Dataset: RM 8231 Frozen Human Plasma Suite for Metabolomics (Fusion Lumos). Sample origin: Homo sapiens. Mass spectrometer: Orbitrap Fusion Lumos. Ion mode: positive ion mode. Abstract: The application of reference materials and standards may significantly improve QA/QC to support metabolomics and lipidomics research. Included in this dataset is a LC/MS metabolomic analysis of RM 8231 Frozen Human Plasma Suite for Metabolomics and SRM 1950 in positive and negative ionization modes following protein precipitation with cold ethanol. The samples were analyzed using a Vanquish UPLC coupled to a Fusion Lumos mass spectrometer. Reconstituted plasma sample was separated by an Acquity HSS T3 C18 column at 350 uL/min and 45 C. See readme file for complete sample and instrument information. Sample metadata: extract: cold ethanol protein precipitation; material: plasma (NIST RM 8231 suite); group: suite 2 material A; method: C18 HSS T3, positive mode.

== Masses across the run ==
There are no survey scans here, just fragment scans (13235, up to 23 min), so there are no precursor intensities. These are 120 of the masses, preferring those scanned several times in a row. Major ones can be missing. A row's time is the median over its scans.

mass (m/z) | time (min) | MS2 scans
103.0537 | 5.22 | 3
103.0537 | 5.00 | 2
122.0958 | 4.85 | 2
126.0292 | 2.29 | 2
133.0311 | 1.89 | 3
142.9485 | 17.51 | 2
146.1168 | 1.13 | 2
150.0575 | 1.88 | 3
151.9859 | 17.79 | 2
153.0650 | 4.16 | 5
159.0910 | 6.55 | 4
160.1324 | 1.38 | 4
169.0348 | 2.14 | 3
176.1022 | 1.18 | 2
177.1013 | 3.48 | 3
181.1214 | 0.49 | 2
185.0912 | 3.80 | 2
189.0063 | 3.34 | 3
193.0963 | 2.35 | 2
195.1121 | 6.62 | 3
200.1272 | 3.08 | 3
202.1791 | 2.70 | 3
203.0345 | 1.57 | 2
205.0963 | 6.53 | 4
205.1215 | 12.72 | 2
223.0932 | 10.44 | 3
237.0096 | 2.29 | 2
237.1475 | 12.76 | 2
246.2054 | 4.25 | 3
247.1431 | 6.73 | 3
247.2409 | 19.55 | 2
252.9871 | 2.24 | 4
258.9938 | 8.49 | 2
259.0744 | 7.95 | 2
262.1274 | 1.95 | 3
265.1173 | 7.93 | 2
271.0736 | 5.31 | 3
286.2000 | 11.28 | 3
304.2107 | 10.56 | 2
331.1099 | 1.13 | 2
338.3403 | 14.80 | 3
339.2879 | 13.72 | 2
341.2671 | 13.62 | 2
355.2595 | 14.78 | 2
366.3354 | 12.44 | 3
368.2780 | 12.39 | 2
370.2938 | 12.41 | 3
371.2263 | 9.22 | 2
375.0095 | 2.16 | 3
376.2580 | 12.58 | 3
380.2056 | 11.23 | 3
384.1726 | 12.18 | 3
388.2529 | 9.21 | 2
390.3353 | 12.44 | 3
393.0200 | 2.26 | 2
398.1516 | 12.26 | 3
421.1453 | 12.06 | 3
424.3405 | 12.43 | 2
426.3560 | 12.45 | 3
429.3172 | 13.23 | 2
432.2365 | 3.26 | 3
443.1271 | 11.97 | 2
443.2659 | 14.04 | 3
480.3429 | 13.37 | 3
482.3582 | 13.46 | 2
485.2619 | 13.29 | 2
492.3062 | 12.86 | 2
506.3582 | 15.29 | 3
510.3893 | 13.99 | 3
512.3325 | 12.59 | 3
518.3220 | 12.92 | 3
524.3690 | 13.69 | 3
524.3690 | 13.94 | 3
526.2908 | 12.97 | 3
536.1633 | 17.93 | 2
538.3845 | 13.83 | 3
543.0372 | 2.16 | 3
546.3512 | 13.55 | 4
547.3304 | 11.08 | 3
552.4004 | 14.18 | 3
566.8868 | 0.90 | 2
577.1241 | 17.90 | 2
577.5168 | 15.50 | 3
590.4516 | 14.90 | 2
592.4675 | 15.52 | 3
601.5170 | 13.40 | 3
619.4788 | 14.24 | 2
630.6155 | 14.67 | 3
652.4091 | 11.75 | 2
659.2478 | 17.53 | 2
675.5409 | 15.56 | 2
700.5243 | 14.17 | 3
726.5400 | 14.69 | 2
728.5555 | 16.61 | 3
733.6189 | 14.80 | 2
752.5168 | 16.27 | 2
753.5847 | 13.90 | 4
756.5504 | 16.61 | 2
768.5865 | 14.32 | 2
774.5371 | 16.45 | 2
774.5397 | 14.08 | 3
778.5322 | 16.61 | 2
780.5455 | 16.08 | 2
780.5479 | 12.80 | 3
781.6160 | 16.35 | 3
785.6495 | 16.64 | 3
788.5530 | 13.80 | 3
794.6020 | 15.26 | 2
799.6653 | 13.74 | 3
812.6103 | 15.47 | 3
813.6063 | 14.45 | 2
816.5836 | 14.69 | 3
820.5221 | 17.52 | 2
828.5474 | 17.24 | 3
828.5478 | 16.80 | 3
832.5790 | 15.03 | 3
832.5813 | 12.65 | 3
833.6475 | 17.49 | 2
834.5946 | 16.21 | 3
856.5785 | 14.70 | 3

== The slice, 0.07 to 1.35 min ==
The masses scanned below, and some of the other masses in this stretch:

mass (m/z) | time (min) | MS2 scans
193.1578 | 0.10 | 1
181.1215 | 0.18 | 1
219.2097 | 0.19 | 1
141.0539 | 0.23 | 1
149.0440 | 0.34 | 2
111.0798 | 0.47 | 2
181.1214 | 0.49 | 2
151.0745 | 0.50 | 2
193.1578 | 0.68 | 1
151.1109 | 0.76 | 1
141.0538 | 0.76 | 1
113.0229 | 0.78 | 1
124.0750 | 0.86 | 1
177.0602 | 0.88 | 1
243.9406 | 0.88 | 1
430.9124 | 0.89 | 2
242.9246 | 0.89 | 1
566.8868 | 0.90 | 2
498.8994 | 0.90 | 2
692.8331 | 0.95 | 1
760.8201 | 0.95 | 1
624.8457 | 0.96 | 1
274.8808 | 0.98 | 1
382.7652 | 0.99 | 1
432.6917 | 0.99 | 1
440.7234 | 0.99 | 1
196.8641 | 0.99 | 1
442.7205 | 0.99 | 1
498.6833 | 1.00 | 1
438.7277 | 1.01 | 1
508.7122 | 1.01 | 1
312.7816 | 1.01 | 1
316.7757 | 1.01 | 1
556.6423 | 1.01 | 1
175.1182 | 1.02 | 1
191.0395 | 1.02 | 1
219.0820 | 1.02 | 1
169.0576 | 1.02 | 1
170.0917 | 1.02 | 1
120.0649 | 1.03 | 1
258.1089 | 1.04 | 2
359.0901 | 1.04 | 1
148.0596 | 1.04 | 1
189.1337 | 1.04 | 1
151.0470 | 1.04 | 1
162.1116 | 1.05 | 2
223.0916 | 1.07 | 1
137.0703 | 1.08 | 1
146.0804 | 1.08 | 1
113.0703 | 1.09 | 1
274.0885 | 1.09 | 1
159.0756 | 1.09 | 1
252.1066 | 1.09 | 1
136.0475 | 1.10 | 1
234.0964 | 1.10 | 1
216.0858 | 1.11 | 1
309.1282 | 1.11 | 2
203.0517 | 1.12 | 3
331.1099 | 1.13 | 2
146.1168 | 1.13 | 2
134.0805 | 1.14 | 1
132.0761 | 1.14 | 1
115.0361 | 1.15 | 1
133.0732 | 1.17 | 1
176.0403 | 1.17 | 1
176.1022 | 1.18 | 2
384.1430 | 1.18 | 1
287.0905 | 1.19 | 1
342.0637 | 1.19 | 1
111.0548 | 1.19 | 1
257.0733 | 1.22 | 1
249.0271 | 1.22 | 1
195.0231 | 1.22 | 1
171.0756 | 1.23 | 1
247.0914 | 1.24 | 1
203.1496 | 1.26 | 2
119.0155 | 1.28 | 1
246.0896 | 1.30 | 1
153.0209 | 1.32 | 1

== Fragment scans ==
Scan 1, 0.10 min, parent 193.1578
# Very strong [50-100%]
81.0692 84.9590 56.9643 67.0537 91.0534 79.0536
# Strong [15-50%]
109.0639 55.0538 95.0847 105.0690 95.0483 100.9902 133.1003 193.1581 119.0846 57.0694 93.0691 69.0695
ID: Ion formula C13H21O+; adduct and structure open. Confidence 1.00.
Assigned peaks: m/z 193.1581 precursor; m/z 133.1003 C10H13+ (C3H8O lost); m/z 119.0846 C9H11+ (C4H10O lost); m/z 109.0639 C7H9O+ (C6H12 lost); m/z 105.0690 C8H9+ (C5H12O lost); m/z 95.0847 C7H11+ (C6H10O lost); m/z 95.0483 C6H7O+ (C7H14 lost); m/z 93.0691 C7H9+; m/z 91.0534 C7H7+; m/z 81.0692 C6H9+; m/z 79.0536 C6H7+; m/z 69.0695 C5H9+; m/z 67.0537 C5H7+; m/z 57.0694 C4H9+; m/z 55.0538 C4H7+

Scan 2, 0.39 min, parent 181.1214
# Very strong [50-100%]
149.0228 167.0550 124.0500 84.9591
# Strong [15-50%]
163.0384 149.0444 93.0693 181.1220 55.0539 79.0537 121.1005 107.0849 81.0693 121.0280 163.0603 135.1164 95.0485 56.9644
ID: Ion formula probably C11H17O2+. This spectrum alone may not be enough to confirm it.

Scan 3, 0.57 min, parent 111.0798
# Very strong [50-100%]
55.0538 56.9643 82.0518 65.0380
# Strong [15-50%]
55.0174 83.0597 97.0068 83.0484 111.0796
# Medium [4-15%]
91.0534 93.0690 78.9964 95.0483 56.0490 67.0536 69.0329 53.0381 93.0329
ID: C7H11O+; most likely C7H10O as [M+H]+. No structure assigned. Confidence 0.84.
Assigned peaks: m/z 111.0796 precursor; m/z 95.0483 C6H7O+ (CH4 lost); m/z 93.0690 C7H9+ (H2O lost); m/z 83.0484 C5H7O+ (C2H4 lost); m/z 69.0329 C4H5O+ (C3H6 lost); m/z 67.0536 C5H7+ (C2H4O lost); m/z 65.0380 C5H5+ (C2H6O lost); m/z 55.0538 C4H7+ (C3H4O lost); m/z 55.0174 C3H3O+ (C4H8 lost); m/z 53.0381 C4H5+ (C3H6O lost)

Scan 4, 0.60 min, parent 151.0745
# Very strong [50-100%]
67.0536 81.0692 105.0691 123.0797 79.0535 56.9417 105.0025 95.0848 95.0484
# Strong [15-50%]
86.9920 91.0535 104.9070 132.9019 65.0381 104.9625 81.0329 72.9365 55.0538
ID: Ion formula C9H11O2+; adduct and structure open. Confidence 0.99.
Assigned peaks: m/z 123.0797 C8H11O+ (CO lost); m/z 105.0691 C8H9+ (CH2O2 lost); m/z 95.0848 C7H11+ (C2O2 lost); m/z 95.0484 C6H7O+ (C3H4O lost); m/z 91.0535 C7H7+ (C2H4O2 lost); m/z 81.0692 C6H9+ (C3H2O2 lost); m/z 81.0329 C5H5O+ (C4H6O lost); m/z 79.0535 C6H7+ (C3H4O2 lost); m/z 67.0536 C5H7+ (C4H4O2 lost); m/z 65.0381 C5H5+ (C4H6O2 lost); m/z 55.0538 C4H7+ (C5H4O2 lost)

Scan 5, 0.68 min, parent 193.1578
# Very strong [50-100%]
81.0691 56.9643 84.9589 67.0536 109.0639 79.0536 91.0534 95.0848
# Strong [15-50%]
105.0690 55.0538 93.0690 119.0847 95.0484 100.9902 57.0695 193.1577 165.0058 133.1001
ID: Ion formula C13H21O+; adduct and structure open. Confidence 1.00.
Assigned peaks: m/z 193.1577 precursor; m/z 133.1001 C10H13+ (C3H8O lost); m/z 119.0847 C9H11+ (C4H10O lost); m/z 109.0639 C7H9O+ (C6H12 lost); m/z 105.0690 C8H9+ (C5H12O lost); m/z 95.0848 C7H11+ (C6H10O lost); m/z 95.0484 C6H7O+ (C7H14 lost); m/z 93.0690 C7H9+; m/z 91.0534 C7H7+; m/z 81.0691 C6H9+; m/z 79.0536 C6H7+; m/z 67.0536 C5H7+; m/z 57.0695 C4H9+; m/z 55.0538 C4H7+

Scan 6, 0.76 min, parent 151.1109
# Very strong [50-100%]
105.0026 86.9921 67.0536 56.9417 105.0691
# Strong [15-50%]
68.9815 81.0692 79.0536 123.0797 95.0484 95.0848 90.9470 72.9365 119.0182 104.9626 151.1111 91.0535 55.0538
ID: Ion formula C10H15O+; adduct and structure open. Confidence 0.99.
Assigned peaks: m/z 151.1111 precursor; m/z 123.0797 C8H11O+ (C2H4 lost); m/z 105.0691 C8H9+ (C2H6O lost); m/z 95.0848 C7H11+ (C3H4O lost); m/z 95.0484 C6H7O+ (C4H8 lost); m/z 91.0535 C7H7+ (C3H8O lost); m/z 81.0692 C6H9+ (C4H6O lost); m/z 79.0536 C6H7+ (C4H8O lost); m/z 67.0536 C5H7+ (C5H8O lost); m/z 55.0538 C4H7+ (C6H8O lost)

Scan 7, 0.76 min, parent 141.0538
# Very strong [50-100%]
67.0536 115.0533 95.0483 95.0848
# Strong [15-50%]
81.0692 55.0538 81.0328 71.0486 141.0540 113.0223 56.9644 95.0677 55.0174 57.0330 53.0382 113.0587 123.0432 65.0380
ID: Ion formula probably C7H9O3+. Confidence 0.81.
Assigned peaks: m/z 141.0540 precursor; m/z 123.0432 C7H7O2+ (H2O lost); m/z 113.0587 C6H9O2+ (CO lost); m/z 113.0223 C5H5O3+ (C2H4 lost); m/z 95.0483 C6H7O+ (CH2O2 lost); m/z 81.0328 C5H5O+ (C2H4O2 lost); m/z 71.0486 C4H7O+ (C3H2O2 lost); m/z 67.0536 C5H7+ (C2H2O3 lost); m/z 65.0380 C5H5+ (C2H4O3 lost); m/z 57.0330 C3H5O+ (C4H4O2 lost); m/z 55.0538 C4H7+ (C3H2O3 lost); m/z 55.0174 C3H3O+ (C4H6O2 lost); m/z 53.0382 C4H5+ (C3H4O3 lost)

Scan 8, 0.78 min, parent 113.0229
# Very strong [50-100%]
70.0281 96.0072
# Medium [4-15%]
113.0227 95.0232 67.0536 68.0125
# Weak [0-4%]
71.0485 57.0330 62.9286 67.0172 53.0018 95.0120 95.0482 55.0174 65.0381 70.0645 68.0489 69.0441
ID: Ion formula probably C5H5O3+. Much of the strong signal is not assigned to this ion.

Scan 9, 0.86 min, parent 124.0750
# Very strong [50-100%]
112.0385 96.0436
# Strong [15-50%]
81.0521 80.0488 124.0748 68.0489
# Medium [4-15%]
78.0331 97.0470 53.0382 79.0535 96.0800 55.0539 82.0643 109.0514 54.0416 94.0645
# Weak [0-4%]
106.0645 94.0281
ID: C7H10NO+; most likely C7H9NO as [M+H]+. No structure assigned. Confidence 0.72.
Assigned peaks: m/z 124.0748 precursor; m/z 96.0800 C6H10N+ (CO lost); m/z 96.0436 C5H6NO+ (C2H4 lost); m/z 94.0645 C6H8N+ (CH2O lost); m/z 82.0643 C5H8N+ (C2H2O lost); m/z 80.0488 C5H6N+ (C2H4O lost); m/z 79.0535 C6H7+ (CH3NO lost); m/z 78.0331 C5H4N+ (C2H6O lost); m/z 68.0489 C4H6N+ (C3H4O lost); m/z 55.0539 C4H7+ (C3H3NO lost); m/z 53.0382 C4H5+ (C3H5NO lost)

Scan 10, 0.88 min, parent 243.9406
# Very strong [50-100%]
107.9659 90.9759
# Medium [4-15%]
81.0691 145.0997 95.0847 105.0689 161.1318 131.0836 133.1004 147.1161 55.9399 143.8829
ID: Reads as inorganic or metal-containing ion. Confidence 0.80.

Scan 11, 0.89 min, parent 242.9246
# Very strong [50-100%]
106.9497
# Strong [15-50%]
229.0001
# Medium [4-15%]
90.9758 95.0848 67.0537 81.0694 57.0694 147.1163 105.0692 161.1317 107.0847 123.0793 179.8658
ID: Likely salt cluster ion: C3H3O6Na3K+. Confidence 0.97.

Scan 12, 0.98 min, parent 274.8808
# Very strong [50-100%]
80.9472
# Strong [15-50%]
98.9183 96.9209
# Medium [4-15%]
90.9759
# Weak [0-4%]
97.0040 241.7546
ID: Reads as inorganic or metal-containing ion. Confidence 0.80.

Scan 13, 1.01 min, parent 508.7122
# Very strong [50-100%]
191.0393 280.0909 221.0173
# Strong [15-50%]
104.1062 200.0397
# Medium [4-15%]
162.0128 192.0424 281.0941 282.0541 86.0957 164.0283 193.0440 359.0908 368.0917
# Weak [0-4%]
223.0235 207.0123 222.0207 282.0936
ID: By mass alone: 104.1062 C5H14NO+, 86.0957 C5H12N+. Possible markers: 104.1062 (choline).

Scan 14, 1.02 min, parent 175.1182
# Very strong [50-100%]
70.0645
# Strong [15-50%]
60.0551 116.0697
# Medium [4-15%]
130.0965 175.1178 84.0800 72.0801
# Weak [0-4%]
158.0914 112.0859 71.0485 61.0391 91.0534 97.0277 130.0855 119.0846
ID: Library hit: Arginine; C6H14N4O2; [M+H]+; N=C(N)NCCCC(N)C(=O)O. Isomers are not excluded.
Assigned peaks: m/z 175.1178 precursor; m/z 158.0914 C6H12N3O2+ (NH3 lost); m/z 130.0965 C5H12N3O+ (CH3NO lost); m/z 116.0697 C5H10NO2+ (piece *CCCC(N)C(=O)O); m/z 112.0859 C5H10N3+ (CH5NO2 lost); m/z 72.0801 C4H10N+; m/z 71.0485 C4H7O+; m/z 70.0645 C4H8N+

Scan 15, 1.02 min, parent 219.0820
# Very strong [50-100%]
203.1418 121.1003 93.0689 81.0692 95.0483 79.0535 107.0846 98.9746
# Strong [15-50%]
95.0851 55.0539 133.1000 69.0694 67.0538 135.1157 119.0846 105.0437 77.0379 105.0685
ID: Elutes with scan 14, and together they fit one molecule, C6H14N4O2, as [M+H]+ there and [M+2Na-H]+ here. Without that clue: By mass alone: 133.1000 C10H13+, 121.1003 C9H13+, 119.0846 C9H11+, 107.0846 C8H11+, 95.0851 C7H11+, 95.0483 C6H7O+, 93.0689 C7H9+, 81.0692 C6H9+, 79.0535 C6H7+, 77.0379 C6H5+, 69.0694 C5H9+, 67.0538 C5H7+, 55.0539 C4H7+.

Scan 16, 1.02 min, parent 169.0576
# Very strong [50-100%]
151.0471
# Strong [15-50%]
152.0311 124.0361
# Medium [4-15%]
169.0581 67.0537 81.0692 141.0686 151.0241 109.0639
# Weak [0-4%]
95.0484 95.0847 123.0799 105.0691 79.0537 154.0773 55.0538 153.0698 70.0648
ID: [M+Na]+ of C5H10N2O3: Glutamine, NC(=O)CCC(N)C(=O)O. Confidence 0.90. Class: Carboxylic acids and derivatives.
Structure candidates for C5H10N2O3 [M+Na]+, most likely first: Glutamine, NC(=O)CCC(N)C(=O)O 0.90; not listed 0.10
Assigned peaks: m/z 169.0581 precursor; m/z 152.0311 C5H7NNaO3+ (NH3 lost); m/z 151.0471 C5H8N2NaO2+ (H2O lost); m/z 124.0361 C4H7NNaO2+ (CH3NO lost); m/z 67.0537 C5H7+

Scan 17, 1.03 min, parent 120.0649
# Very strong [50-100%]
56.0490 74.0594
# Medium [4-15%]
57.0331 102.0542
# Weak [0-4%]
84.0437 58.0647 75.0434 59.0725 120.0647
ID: C4H10NO3+; most likely C4H9NO3 as [M+H]+. No structure assigned. Confidence 1.00. Class: Carboxylic acids and derivatives.
Structure candidates for C4H9NO3 [M+H]+, most likely first: threonine, CC(O)C(N)C(=O)O 0.16; not listed 0.84
Assigned peaks: m/z 120.0647 precursor; m/z 102.0542 C4H8NO2+ (H2O lost); m/z 74.0594 C3H8NO+ (CH2O2 lost); m/z 57.0331 C3H5O+ (CH5NO2 lost); m/z 56.0490 C3H6N+ (CH2O2 + H2O lost)

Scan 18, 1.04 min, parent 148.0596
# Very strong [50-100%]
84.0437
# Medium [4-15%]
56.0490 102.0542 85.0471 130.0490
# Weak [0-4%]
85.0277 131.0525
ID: glutamic acid, C5H9NO4, [M+H]+, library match (level 2). SMILES NC(CCC(=O)O)C(=O)O. (Organic acids and derivatives / Carboxylic acids and derivatives).
Assigned peaks: m/z 130.0490 C5H8NO3+ (H2O lost); m/z 102.0542 C4H8NO2+ (CH2O2 lost); m/z 85.0277 C4H5O2+ (CH5NO2 lost); m/z 84.0437 C4H6NO+ (CH2O2 + H2O lost); m/z 56.0490 C3H6N+ (C2H4O4 lost)

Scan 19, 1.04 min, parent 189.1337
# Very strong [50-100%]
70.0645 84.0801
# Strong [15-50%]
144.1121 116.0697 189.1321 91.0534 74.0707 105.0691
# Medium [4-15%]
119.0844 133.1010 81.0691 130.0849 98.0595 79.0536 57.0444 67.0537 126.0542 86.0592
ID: Ion formula C7H17N4O2+; adduct and structure open. Confidence 1.00. Class: Carboxylic acids and derivatives.
Assigned peaks: m/z 189.1321 precursor; m/z 144.1121 C6H14N3O+ (CH3NO lost); m/z 130.0849 C6H12NO2+ (CH5N3 lost); m/z 116.0697 C5H10NO2+ (C2H7N3 lost); m/z 98.0595 C5H8NO+ (C2H9N3O lost); m/z 86.0592 C4H8NO+; m/z 84.0801 C5H10N+; m/z 70.0645 C4H8N+; m/z 67.0537 C5H7+; m/z 57.0444 C2H5N2+

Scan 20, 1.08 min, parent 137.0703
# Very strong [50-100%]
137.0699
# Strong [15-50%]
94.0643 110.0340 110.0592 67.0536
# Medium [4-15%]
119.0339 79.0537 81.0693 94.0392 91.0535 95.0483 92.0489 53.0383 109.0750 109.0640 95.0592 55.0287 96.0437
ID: Ion formula C7H9N2O+; adduct and structure open. Confidence 1.00.
Assigned peaks: m/z 137.0699 precursor; m/z 110.0592 C6H8NO+ (HCN lost); m/z 109.0750 C6H9N2+ (CO lost); m/z 96.0437 C5H6NO+ (C2H3N lost); m/z 95.0592 C5H7N2+ (C2H2O lost); m/z 95.0483 C6H7O+ (CH2N2 lost); m/z 94.0643 C6H8N+ (HNCO lost); m/z 92.0489 C6H6N+ (CH3NO lost); m/z 81.0693 C6H9+ (CN2O lost); m/z 79.0537 C6H7+ (CH2N2O lost); m/z 67.0536 C5H7+ (C2H2N2O lost); m/z 55.0287 C2H3N2+ (C5H6O lost); m/z 53.0383 C4H5+ (C3H4N2O lost)

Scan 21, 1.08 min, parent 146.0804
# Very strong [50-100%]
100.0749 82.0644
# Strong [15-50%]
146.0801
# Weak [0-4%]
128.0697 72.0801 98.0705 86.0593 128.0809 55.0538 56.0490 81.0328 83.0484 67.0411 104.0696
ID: Ion formula C6H12NO3+; adduct and structure open. Confidence 1.00.
Assigned peaks: m/z 146.0801 precursor; m/z 100.0749 C5H10NO+ (CH2O2 lost); m/z 82.0644 C5H8N+ (CH2O2 + H2O lost)

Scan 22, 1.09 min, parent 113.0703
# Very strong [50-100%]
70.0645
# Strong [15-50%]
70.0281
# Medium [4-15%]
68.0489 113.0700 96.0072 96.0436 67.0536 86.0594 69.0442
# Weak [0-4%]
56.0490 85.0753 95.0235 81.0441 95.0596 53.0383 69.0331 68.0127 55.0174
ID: Ion formula C5H9N2O+; adduct and structure open. Possibly formed in the source. Confidence 1.00.
Assigned peaks: m/z 113.0700 precursor; m/z 96.0436 C5H6NO+ (NH3 lost); m/z 86.0594 C4H8NO+ (HCN lost); m/z 70.0645 C4H8N+ (HNCO lost); m/z 70.0281 C3H4NO+ (C2H5N lost); m/z 69.0442 C3H5N2+ (C2H4O lost); m/z 68.0489 C4H6N+ (CH3NO lost)

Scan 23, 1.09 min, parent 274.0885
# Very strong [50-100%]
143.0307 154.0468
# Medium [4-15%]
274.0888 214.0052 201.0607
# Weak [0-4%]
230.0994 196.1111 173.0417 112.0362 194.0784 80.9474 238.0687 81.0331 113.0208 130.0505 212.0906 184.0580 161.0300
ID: Likely CC(NC(C=O)C(O)C(O)C(O)CO)C(=O)O (C9H17NO7, [M+Na]+). Confidence 0.81.
Structure candidates for C9H17NO7 [M+Na]+, most likely first: CC(NC(C=O)C(O)C(O)C(O)CO)C(=O)O 0.81; CC(NC1C(O)OC(CO)C(O)C1O)C(=O)O (in silico) 0.03; not listed 0.16
Assigned peaks: m/z 274.0888 precursor; m/z 154.0468 C5H9NNaO3+; m/z 143.0307 C4H8NaO4+

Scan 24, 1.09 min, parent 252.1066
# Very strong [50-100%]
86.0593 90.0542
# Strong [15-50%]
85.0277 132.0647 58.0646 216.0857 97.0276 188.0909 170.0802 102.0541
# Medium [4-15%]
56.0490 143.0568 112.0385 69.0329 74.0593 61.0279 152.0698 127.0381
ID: Appears at about the same time as scan 23, and together they fit one molecule, C9H17NO7, as [M+Na]+ there and [M+H]+ here. That would make the ion C9H18NO7+.
Assigned peaks: m/z 216.0857 C9H14NO5+ (2 H2O lost); m/z 188.0909 C8H14NO4+ (CH2O2 + H2O lost); m/z 170.0802 C8H12NO3+; m/z 152.0698 C8H10NO2+; m/z 132.0647 C5H10NO3+; m/z 127.0381 C6H7O3+; m/z 112.0385 C5H6NO2+; m/z 102.0541 C4H8NO2+; m/z 97.0276 C5H5O2+; m/z 90.0542 C3H8NO2+; m/z 86.0593 C4H8NO+; m/z 85.0277 C4H5O2+; m/z 74.0593 C3H8NO+; m/z 69.0329 C4H5O+; m/z 61.0279 C2H5O2+; m/z 58.0646 C3H8N+; m/z 56.0490 C3H6N+

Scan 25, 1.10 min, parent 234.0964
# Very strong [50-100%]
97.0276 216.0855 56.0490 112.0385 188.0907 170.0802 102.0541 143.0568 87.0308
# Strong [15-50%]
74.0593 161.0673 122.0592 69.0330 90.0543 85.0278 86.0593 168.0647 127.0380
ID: Ion formula C9H16NO6+; adduct and structure open. Confidence 1.00. Class: Carboxylic acids and derivatives.
Assigned peaks: m/z 216.0855 C9H14NO5+ (H2O lost); m/z 188.0907 C8H14NO4+ (CH2O2 lost); m/z 170.0802 C8H12NO3+ (CH2O2 + H2O lost); m/z 168.0647 C8H10NO3+; m/z 127.0380 C6H7O3+; m/z 122.0592 C7H8NO+; m/z 112.0385 C5H6NO2+; m/z 102.0541 C4H8NO2+; m/z 97.0276 C5H5O2+; m/z 90.0543 C3H8NO2+; m/z 86.0593 C4H8NO+; m/z 85.0278 C4H5O2+; m/z 74.0593 C3H8NO+; m/z 69.0330 C4H5O+; m/z 56.0490 C3H6N+

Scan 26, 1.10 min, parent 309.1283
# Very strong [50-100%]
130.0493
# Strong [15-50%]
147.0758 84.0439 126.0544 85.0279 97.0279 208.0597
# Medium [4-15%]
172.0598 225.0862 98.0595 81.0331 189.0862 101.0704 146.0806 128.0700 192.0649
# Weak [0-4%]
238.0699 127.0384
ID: C11H21N2O8+; most likely C11H20N2O8 as [M+H]+. No structure assigned. Confidence 0.98. Class: Carboxylic acids and derivatives.
Structure candidates for C11H20N2O8 [M+H]+, most likely first: NC(=O)CCC(NCC1(O)OCC(O)C(O)C1O)C(=O)O 0.12; NC(=O)CCC(NCC(=O)C(O)C(O)C(O)CO)C(=O)O 0.10; NC(=O)CCC(NC(C=O)C(O)C(O)C(O)CO)C(=O)O (in silico) 0.09; NC(=O)CCC(NC1OC(CO)C(O)C(O)C1O)C(=O)O 0.05; not listed 0.64
Assigned peaks: m/z 225.0862 C10H13N2O4+; m/z 208.0597 C10H10NO4+; m/z 192.0649 C10H10NO3+; m/z 189.0862 C7H13N2O4+; m/z 172.0598 C7H10NO4+; m/z 147.0758 C5H11N2O3+; m/z 146.0806 C6H12NO3+; m/z 130.0493 C5H8NO3+; m/z 128.0700 C6H10NO2+; m/z 126.0544 C6H8NO2+; m/z 101.0704 C4H9N2O+; m/z 98.0595 C5H8NO+; m/z 97.0279 C5H5O2+; m/z 85.0279 C4H5O2+; m/z 84.0439 C4H6NO+; m/z 81.0331 C5H5O+

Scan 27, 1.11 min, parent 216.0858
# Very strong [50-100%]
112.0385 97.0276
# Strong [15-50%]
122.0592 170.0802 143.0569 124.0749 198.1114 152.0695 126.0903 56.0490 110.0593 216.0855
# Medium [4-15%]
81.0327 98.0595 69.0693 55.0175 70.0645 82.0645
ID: Ion formula C9H14NO5+; adduct and structure open. Confidence 0.98.
Assigned peaks: m/z 216.0855 precursor; m/z 170.0802 C8H12NO3+ (CH2O2 lost); m/z 152.0695 C8H10NO2+ (CH2O2 + H2O lost); m/z 126.0903 C7H12NO+ (C2H2O4 lost); m/z 124.0749 C7H10NO+ (C2H4O4 lost); m/z 122.0592 C7H8NO+ (C2H6O4 lost); m/z 112.0385 C5H6NO2+; m/z 110.0593 C6H8NO+; m/z 98.0595 C5H8NO+; m/z 97.0276 C5H5O2+; m/z 82.0645 C5H8N+; m/z 81.0327 C5H5O+; m/z 70.0645 C4H8N+; m/z 69.0693 C5H9+; m/z 56.0490 C3H6N+; m/z 55.0175 C3H3O+

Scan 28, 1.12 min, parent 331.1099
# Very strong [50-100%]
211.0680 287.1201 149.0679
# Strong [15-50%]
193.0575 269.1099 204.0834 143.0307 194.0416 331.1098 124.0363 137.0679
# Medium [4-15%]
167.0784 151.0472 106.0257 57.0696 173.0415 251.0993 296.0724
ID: Comes out with scan 26, and the two masses fit one molecule, C11H20N2O8, as [M+H]+ there and [M+Na]+ here. That would make the ion C11H20N2NaO8+.
Structure candidates for C11H20N2O8 [M+Na]+, most likely first: NC(=O)CCC(NC(C=O)C(O)C(O)C(O)CO)C(=O)O (in silico) 0.18; not listed 0.82
Assigned peaks: m/z 331.1098 precursor; m/z 287.1201 C10H20N2NaO6+ (CO2 lost); m/z 251.0993 C10H16N2NaO4+ (CH4O4 lost); m/z 211.0680 C7H12N2NaO4+; m/z 204.0834 C6H15NNaO5+; m/z 194.0416 C7H9NNaO4+; m/z 193.0575 C7H10N2NaO3+; m/z 173.0415 C5H10NaO5+; m/z 167.0784 C6H12N2NaO2+; m/z 151.0472 C5H8N2NaO2+; m/z 149.0679 C6H10N2NaO+; m/z 143.0307 C4H8NaO4+; m/z 137.0679 C5H10N2NaO+; m/z 124.0363 C4H7NNaO2+; m/z 106.0257 C4H5NNaO+; m/z 57.0696 C4H9+

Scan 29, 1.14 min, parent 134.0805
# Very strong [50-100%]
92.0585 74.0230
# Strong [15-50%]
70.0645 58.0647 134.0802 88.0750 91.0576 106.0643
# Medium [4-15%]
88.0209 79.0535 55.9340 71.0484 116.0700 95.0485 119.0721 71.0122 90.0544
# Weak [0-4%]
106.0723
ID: C5H12NO3+; most likely C5H11NO3 as [M+H]+. No structure assigned. Confidence 0.98. Class: Carboxylic acids and derivatives.
Structure candidates for C5H11NO3 [M+H]+, most likely first: 2-amino-4-hydroxypentanoic acid, CC(O)CC(N)C(=O)O 0.21; 2-Amino-4-hydroxy-3-methylbutanoic acid, CC(CO)C(N)C(=O)O 0.05; CCC(O)C(N)C(=O)O 0.04; not listed 0.70
Assigned peaks: m/z 134.0802 precursor; m/z 116.0700 C5H10NO2+ (H2O lost); m/z 90.0544 C3H8NO2+ (C2H4O lost); m/z 88.0750 C4H10NO+ (CH2O2 lost); m/z 74.0230 C2H4NO2+ (C3H8O lost); m/z 71.0484 C4H7O+ (CH5NO2 lost); m/z 71.0122 C3H3O2+; m/z 70.0645 C4H8N+ (CH2O2 + H2O lost); m/z 58.0647 C3H8N+ (C2H4O3 lost)

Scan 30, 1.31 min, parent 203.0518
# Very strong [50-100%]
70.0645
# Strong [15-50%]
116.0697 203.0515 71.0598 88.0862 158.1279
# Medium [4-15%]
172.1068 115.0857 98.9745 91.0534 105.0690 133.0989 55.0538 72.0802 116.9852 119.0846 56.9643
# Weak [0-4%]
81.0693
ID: By mass alone: 105.0690 C8H9+, 91.0534 C7H7+, 71.0598 C3H7N2+.

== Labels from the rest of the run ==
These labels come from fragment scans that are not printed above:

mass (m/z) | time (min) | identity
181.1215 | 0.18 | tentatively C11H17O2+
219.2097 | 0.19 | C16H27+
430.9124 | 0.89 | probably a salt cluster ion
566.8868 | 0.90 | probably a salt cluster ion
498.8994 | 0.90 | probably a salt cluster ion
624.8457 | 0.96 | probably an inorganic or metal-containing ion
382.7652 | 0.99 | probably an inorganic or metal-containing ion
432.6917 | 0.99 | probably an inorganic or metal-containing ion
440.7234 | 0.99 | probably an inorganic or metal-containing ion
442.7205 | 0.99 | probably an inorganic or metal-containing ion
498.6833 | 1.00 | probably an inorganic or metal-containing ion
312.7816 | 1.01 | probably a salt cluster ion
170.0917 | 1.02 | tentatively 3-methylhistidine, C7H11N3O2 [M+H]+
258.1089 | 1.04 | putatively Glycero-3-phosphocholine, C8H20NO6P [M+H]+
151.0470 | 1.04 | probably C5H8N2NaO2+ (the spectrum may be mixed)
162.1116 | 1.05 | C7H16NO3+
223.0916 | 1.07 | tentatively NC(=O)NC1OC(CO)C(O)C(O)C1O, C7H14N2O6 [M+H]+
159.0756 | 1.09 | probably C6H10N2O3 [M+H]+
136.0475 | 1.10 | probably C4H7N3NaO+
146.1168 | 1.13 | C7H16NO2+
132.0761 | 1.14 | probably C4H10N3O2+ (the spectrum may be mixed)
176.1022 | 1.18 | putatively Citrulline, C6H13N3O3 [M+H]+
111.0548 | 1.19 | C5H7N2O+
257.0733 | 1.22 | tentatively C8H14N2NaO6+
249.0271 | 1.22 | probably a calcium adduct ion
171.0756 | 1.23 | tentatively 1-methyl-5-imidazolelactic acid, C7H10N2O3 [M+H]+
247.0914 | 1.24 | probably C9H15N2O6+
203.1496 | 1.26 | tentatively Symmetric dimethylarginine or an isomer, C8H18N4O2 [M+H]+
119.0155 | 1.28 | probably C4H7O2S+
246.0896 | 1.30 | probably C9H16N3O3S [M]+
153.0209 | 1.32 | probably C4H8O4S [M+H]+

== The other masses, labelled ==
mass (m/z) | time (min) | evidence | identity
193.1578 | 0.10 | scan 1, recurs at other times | C13H21O+ (perhaps background, or a peak's tail)
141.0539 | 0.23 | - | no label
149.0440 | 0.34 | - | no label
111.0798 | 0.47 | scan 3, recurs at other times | probably C7H10O [M+H]+ (perhaps background, or a peak's tail)
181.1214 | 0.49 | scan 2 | tentatively C11H17O2+
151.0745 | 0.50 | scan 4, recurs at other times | C9H11O2+ (perhaps background, or a peak's tail)
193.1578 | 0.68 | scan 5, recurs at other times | C13H21O+ (perhaps background, or a peak's tail)
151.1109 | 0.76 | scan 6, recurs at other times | C10H15O+ (perhaps background, or a peak's tail)
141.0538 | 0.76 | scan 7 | tentatively C7H9O3+
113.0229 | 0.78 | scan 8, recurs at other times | tentatively C5H5O3+ (the spectrum may be mixed) (perhaps background, or a peak's tail)
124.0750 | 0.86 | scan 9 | probably C7H9NO [M+H]+
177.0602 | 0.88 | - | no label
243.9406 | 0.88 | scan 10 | probably an inorganic or metal-containing ion
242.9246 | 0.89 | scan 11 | probably a salt cluster ion
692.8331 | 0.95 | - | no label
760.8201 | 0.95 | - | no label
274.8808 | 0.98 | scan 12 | probably an inorganic or metal-containing ion
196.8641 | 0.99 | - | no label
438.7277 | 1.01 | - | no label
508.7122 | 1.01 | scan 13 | no label
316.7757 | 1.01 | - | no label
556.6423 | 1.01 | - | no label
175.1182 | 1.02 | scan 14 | putatively Arginine, C6H14N4O2 [M+H]+
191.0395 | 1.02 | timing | probably [M+2Na-H]+ of the molecule that gives 169.0576 (Glutamine)
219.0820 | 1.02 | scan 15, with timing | probably [M+2Na-H]+ of the molecule that gives 175.1182 (putatively Arginine)
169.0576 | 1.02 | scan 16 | Glutamine, C5H10N2O3 [M+Na]+
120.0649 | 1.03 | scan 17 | probably C4H9NO3 [M+H]+
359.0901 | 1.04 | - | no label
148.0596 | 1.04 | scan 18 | putatively glutamic acid, C5H9NO4 [M+H]+
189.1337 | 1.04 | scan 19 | C7H17N4O2+
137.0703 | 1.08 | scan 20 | C7H9N2O+
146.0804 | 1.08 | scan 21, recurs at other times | C6H12NO3+ (perhaps background, or a peak's tail)
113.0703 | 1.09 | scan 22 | C5H9N2O+
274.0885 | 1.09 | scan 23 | likely CC(NC(C=O)C(O)C(O)C(O)CO)C(=O)O, C9H17NO7 [M+Na]+
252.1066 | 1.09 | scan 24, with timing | probably [M+H]+ of the molecule that gives 274.0885 (likely CC(NC(C=O)C(O)C(O)C(O)CO)C(=O)O)
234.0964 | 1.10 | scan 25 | C9H16NO6+
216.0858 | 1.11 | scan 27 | C9H14NO5+
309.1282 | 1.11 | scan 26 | probably C11H20N2O8 [M+H]+
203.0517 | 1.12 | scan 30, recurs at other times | no label (perhaps background, or a peak's tail)
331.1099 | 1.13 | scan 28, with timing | probably [M+Na]+ of the molecule that gives 309.1282 (C11H20N2O8)
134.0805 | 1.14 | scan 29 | probably C5H11NO3 [M+H]+
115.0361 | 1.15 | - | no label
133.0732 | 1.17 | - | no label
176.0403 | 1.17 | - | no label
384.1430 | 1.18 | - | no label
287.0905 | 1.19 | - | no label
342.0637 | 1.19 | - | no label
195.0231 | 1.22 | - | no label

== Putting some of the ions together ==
- At 1.02 min, 2 masses probably come from one molecule, putatively Arginine (C6H14N4O2): 175.1182 [M+H]+ and 219.0820 [M+2Na-H]+.
- At 1.02 min, 2 masses probably come from one molecule, Glutamine (C5H10N2O3): 169.0576 [M+Na]+ and 191.0395 [M+2Na-H]+.
- At 1.09 min, 2 masses probably come from one molecule, likely CC(NC(C=O)C(O)C(O)C(O)CO)C(=O)O (C9H17NO7): 274.0885 [M+Na]+ and 252.1066 [M+H]+.
- At 1.11 min, 2 masses probably come from one molecule, C11H20N2O8: 309.1282 [M+H]+ and 331.1099 [M+Na]+.